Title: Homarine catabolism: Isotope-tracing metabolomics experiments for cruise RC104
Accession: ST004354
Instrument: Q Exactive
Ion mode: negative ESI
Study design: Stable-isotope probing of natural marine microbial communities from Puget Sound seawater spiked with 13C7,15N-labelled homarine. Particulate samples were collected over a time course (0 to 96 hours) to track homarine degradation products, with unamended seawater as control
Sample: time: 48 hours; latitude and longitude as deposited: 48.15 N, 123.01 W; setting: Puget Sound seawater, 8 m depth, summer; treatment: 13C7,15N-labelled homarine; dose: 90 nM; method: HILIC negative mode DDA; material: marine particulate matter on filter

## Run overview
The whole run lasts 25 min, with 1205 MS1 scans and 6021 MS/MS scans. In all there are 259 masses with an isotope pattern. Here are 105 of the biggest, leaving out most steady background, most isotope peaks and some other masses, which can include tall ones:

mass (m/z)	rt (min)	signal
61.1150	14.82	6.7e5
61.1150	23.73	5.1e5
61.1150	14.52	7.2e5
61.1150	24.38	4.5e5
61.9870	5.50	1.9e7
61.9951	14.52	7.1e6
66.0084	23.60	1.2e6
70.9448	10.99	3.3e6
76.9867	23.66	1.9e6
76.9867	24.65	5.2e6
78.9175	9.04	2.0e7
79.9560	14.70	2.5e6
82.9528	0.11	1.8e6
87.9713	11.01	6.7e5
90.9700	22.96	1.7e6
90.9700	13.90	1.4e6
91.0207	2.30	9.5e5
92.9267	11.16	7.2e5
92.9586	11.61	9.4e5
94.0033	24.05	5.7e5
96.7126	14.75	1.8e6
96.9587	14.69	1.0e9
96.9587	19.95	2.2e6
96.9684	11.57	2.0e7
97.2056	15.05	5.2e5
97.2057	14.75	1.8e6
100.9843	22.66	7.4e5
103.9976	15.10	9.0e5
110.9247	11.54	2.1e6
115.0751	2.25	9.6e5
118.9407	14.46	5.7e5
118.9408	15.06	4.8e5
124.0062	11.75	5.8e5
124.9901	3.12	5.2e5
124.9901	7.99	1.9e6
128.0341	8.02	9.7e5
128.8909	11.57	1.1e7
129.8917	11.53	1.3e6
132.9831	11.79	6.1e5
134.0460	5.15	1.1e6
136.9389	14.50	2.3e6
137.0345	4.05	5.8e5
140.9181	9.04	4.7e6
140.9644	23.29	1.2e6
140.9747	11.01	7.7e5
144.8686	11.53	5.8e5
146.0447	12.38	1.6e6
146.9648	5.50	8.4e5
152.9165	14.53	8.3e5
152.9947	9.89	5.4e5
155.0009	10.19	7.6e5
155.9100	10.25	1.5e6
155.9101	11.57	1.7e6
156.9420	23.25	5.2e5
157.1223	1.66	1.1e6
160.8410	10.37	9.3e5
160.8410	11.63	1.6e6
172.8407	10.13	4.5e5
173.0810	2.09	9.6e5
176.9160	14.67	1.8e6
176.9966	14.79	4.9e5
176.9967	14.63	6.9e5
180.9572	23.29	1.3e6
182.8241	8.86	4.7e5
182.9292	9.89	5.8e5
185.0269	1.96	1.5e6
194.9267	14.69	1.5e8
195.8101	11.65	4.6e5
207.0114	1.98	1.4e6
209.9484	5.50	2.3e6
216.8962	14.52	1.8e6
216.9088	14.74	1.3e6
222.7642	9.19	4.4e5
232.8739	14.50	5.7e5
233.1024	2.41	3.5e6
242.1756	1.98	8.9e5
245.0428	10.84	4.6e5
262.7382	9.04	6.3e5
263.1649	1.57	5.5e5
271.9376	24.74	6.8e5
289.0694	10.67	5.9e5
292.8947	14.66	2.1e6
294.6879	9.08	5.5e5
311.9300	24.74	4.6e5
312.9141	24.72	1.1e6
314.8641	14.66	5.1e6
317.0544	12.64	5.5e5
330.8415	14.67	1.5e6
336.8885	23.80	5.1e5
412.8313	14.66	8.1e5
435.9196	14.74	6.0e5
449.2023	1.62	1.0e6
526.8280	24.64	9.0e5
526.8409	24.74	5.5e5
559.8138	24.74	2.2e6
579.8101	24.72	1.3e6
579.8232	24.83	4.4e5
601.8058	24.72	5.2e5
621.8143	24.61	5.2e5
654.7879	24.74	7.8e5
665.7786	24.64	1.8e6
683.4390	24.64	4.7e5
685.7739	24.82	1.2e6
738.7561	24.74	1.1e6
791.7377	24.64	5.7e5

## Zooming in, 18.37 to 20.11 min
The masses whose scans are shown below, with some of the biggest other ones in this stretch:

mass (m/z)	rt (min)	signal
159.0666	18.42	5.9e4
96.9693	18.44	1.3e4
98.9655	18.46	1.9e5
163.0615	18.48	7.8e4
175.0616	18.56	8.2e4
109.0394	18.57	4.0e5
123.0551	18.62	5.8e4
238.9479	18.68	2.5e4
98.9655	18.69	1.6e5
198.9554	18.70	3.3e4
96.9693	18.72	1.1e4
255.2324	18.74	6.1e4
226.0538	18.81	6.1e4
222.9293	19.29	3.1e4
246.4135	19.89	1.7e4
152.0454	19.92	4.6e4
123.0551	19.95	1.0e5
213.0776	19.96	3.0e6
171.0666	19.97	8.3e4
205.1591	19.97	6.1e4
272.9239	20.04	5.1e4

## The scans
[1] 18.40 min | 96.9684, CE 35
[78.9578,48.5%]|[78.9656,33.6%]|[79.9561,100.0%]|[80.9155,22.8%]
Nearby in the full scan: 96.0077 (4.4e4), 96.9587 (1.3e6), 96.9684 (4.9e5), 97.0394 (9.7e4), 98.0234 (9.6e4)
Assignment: Reads as inorganic or metal-containing ion. (p = 0.80) The spectrum may be mixed.

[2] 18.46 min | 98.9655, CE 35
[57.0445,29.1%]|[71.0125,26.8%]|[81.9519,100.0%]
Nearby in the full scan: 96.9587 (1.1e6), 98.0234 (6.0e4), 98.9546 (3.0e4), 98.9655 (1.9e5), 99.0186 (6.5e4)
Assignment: Reads as inorganic or metal-containing ion. This scan alone may not settle the call. (p = 0.78)

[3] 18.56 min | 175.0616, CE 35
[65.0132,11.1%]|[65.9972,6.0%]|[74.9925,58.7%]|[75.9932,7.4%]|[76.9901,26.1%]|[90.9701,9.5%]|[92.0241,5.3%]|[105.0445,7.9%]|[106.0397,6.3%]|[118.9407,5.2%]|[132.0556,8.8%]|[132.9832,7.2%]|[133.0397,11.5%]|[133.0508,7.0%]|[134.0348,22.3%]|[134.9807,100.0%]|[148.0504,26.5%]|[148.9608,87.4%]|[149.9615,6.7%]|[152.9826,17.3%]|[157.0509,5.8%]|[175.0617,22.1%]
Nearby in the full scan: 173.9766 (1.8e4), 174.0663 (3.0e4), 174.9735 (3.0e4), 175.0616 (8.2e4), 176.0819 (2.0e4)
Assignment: Ion formula probably C7H11O5-. Much of the strong signal is not assigned to this ion.

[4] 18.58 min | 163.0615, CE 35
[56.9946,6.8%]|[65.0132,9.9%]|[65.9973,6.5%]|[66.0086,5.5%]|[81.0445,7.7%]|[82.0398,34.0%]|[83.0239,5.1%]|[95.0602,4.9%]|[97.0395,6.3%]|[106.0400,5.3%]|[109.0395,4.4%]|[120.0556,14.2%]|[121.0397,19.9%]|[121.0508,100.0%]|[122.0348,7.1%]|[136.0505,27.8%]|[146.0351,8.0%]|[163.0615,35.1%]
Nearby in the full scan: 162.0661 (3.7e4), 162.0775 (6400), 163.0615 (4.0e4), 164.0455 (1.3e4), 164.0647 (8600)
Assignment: Mass differences fit HCN to 136.0505, C2H2O to 121.0508, HNCO to 120.0556.

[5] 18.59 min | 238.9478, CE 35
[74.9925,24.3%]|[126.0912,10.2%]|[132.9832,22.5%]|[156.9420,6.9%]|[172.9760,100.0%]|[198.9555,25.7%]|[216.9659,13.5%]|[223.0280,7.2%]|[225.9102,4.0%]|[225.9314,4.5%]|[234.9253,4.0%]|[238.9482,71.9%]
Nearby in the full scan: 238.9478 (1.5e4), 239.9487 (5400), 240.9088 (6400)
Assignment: Reads as inorganic or metal-containing ion. (p = 0.80)

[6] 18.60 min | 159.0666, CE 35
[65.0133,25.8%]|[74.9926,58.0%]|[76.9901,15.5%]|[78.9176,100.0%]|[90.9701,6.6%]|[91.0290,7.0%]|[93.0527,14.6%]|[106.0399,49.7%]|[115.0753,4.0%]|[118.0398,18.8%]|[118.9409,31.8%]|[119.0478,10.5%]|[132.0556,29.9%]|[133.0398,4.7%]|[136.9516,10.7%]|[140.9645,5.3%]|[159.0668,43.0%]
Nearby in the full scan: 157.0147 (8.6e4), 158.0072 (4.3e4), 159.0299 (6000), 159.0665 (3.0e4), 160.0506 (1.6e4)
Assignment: Ion formula probably C8H7N4-. The call may need more than this one scan. Much of the strong signal is not assigned to this ion.

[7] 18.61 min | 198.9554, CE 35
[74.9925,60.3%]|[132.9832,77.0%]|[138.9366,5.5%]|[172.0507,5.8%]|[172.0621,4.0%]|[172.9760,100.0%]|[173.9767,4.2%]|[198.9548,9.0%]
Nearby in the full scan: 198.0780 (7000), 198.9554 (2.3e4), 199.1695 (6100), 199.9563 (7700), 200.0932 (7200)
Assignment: Reads as inorganic or metal-containing ion. (p = 0.80)

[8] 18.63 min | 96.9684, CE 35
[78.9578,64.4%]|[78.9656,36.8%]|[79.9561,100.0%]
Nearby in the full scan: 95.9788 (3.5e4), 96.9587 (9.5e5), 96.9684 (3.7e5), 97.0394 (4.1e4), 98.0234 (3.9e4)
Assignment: Reads as inorganic or metal-containing ion. (p = 0.80) The spectrum may be mixed.

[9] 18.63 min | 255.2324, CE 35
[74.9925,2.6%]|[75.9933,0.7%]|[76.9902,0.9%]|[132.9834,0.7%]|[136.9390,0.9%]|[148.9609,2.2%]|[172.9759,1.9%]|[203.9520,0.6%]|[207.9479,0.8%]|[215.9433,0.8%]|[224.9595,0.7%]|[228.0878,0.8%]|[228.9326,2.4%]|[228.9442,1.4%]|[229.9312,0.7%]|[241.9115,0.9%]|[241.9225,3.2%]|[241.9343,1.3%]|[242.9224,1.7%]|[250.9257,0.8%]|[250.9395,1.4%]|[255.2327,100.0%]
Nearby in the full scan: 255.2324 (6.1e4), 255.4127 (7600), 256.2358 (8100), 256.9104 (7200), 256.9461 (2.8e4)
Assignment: Ion formula probably C16H31O2-.

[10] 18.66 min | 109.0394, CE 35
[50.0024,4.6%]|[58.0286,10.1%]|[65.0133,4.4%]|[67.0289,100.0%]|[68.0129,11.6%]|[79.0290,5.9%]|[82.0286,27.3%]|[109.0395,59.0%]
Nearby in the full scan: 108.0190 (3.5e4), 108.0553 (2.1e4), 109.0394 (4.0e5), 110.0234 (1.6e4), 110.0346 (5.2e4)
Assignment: Mass differences fit HCN to 82.0286, C2H2O to 67.0289.

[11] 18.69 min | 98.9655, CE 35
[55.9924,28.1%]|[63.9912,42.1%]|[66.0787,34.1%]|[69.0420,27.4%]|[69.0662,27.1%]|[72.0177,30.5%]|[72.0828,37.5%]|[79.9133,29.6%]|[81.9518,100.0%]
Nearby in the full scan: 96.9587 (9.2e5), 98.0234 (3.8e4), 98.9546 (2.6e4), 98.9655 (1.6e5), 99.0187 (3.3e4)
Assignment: Reads as inorganic or metal-containing ion. This scan alone may not settle the call. (p = 0.78)

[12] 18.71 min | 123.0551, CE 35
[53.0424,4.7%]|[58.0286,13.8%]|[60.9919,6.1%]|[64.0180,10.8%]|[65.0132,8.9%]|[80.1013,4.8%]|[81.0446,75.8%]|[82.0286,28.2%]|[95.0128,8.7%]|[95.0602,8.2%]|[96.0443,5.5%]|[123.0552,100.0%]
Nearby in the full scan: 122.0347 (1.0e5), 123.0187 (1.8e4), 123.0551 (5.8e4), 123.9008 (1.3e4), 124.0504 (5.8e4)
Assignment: Mass differences fit CO to 95.0602, C2H2O to 81.0446.

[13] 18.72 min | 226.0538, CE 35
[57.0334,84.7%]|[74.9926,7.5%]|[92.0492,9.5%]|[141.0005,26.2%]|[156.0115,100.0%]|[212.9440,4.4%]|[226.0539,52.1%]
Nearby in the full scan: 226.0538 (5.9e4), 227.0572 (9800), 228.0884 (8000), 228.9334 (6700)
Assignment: Ion formula probably C10H12NO3S-. The call may need more than this one scan.

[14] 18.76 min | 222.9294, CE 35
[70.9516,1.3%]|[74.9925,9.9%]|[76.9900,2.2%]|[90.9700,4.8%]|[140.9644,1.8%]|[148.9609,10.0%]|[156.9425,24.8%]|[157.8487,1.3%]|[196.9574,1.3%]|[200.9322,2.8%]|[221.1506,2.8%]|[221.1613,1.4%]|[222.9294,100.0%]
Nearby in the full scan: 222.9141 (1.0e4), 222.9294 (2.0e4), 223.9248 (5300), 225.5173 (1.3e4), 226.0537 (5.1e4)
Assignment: Reads as inorganic or metal-containing ion. (p = 0.80)

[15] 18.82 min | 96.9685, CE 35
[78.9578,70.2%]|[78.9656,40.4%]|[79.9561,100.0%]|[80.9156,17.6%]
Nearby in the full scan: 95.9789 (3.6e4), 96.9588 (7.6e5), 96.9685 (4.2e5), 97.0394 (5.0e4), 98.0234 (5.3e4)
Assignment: Reads as inorganic or metal-containing ion. (p = 0.80) The spectrum may be mixed.

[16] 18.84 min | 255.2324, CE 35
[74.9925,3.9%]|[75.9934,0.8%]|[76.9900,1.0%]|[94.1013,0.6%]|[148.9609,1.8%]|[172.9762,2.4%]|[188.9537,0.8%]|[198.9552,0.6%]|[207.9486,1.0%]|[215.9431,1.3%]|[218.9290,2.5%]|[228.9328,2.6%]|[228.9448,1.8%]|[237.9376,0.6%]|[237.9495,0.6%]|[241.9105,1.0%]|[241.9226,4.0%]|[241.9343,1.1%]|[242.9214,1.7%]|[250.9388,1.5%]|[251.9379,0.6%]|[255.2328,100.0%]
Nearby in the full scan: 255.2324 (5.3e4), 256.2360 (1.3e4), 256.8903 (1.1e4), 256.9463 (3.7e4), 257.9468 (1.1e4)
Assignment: Ion formula probably C16H31O2-.

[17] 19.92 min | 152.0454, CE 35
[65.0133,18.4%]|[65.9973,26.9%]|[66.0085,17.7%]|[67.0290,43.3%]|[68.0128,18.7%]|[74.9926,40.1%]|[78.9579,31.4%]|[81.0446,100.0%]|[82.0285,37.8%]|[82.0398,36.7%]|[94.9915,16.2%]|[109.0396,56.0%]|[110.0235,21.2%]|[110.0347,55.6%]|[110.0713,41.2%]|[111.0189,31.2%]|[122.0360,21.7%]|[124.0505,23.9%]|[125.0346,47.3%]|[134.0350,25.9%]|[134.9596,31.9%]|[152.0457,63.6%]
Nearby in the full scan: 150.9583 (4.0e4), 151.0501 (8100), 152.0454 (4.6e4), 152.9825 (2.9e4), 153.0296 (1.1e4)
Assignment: Mass differences fit H2O to 134.0350, HCN to 125.0346, C2H2O to 110.0347, HNCO to 109.0396. Fragments with one fitting formula: 122.0360 C5H4N3O-.

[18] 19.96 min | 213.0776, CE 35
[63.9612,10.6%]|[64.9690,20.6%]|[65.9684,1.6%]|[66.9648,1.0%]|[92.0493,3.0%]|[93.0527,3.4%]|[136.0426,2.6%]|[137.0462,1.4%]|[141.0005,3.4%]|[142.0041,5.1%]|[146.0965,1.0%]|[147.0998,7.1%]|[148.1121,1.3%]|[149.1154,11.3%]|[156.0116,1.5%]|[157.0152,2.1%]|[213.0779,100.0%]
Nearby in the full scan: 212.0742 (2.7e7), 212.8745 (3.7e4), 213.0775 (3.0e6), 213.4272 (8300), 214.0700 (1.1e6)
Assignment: Mass differences fit C4H8 to 157.0152. Fragments with one fitting formula: 157.0152 C6H5O5-.

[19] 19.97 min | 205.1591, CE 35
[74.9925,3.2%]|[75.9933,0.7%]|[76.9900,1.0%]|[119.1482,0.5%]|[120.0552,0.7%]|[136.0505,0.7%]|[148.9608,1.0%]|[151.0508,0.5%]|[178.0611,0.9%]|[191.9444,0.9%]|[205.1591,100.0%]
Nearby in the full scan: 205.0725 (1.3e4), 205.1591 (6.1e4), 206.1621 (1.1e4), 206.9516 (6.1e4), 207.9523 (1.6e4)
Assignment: Ion formula probably C14H21O-. This scan alone may not settle the call.

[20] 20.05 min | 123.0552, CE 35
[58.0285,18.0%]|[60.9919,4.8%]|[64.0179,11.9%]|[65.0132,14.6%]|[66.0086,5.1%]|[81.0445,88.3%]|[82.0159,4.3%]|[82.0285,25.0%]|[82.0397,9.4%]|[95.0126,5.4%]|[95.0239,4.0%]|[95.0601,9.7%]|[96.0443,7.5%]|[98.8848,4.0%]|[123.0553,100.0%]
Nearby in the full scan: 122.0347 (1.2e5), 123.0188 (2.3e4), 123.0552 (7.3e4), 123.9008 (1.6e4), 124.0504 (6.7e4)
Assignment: Mass differences fit CO to 95.0601, C2H2O to 81.0445.

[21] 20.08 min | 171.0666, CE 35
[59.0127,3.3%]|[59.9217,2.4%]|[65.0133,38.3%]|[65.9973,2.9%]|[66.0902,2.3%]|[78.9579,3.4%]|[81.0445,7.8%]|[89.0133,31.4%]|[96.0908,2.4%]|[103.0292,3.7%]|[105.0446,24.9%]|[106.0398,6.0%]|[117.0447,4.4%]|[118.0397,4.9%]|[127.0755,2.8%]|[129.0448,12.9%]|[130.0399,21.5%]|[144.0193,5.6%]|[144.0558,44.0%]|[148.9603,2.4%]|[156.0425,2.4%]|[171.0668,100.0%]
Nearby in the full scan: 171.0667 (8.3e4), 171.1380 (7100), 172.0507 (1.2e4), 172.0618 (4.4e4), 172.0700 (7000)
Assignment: Ion formula probably C9H7N4-. The call may need more than this one scan.

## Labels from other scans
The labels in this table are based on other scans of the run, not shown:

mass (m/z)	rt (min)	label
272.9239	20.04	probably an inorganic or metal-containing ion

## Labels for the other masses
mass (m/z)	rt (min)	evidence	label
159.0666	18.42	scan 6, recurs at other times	tentatively C8H7N4- (the spectrum may be mixed) (perhaps background, or a peak's tail)
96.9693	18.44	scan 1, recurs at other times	probably an inorganic or metal-containing ion (perhaps background, or a peak's tail)
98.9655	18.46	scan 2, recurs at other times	probably an inorganic or metal-containing ion (perhaps background, or a peak's tail)
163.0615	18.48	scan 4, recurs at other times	unlabelled (perhaps background, or a peak's tail)
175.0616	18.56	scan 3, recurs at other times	tentatively C7H11O5- (the spectrum may be mixed) (perhaps background, or a peak's tail)
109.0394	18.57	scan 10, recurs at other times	unlabelled (perhaps background, or a peak's tail)
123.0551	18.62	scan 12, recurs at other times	unlabelled (perhaps background, or a peak's tail)
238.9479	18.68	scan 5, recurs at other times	probably an inorganic or metal-containing ion (perhaps background, or a peak's tail)
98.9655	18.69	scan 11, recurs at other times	probably an inorganic or metal-containing ion (perhaps background, or a peak's tail)
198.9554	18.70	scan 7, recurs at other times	probably an inorganic or metal-containing ion (perhaps background, or a peak's tail)
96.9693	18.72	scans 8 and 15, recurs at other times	probably an inorganic or metal-containing ion (perhaps background, or a peak's tail)
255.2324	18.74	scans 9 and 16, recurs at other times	tentatively C16H31O2- (perhaps background, or a peak's tail)
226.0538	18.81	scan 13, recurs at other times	tentatively C10H12NO3S- (perhaps background, or a peak's tail)
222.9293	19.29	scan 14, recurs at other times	probably an inorganic or metal-containing ion (perhaps background, or a peak's tail)
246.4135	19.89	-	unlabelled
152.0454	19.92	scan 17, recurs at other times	unlabelled (perhaps background, or a peak's tail)
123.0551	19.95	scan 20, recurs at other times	unlabelled (perhaps background, or a peak's tail)
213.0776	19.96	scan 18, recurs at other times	unlabelled (perhaps background, or a peak's tail)
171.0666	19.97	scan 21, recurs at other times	tentatively C9H7N4- (perhaps background, or a peak's tail)
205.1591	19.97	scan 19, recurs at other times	tentatively C14H21O- (perhaps background, or a peak's tail)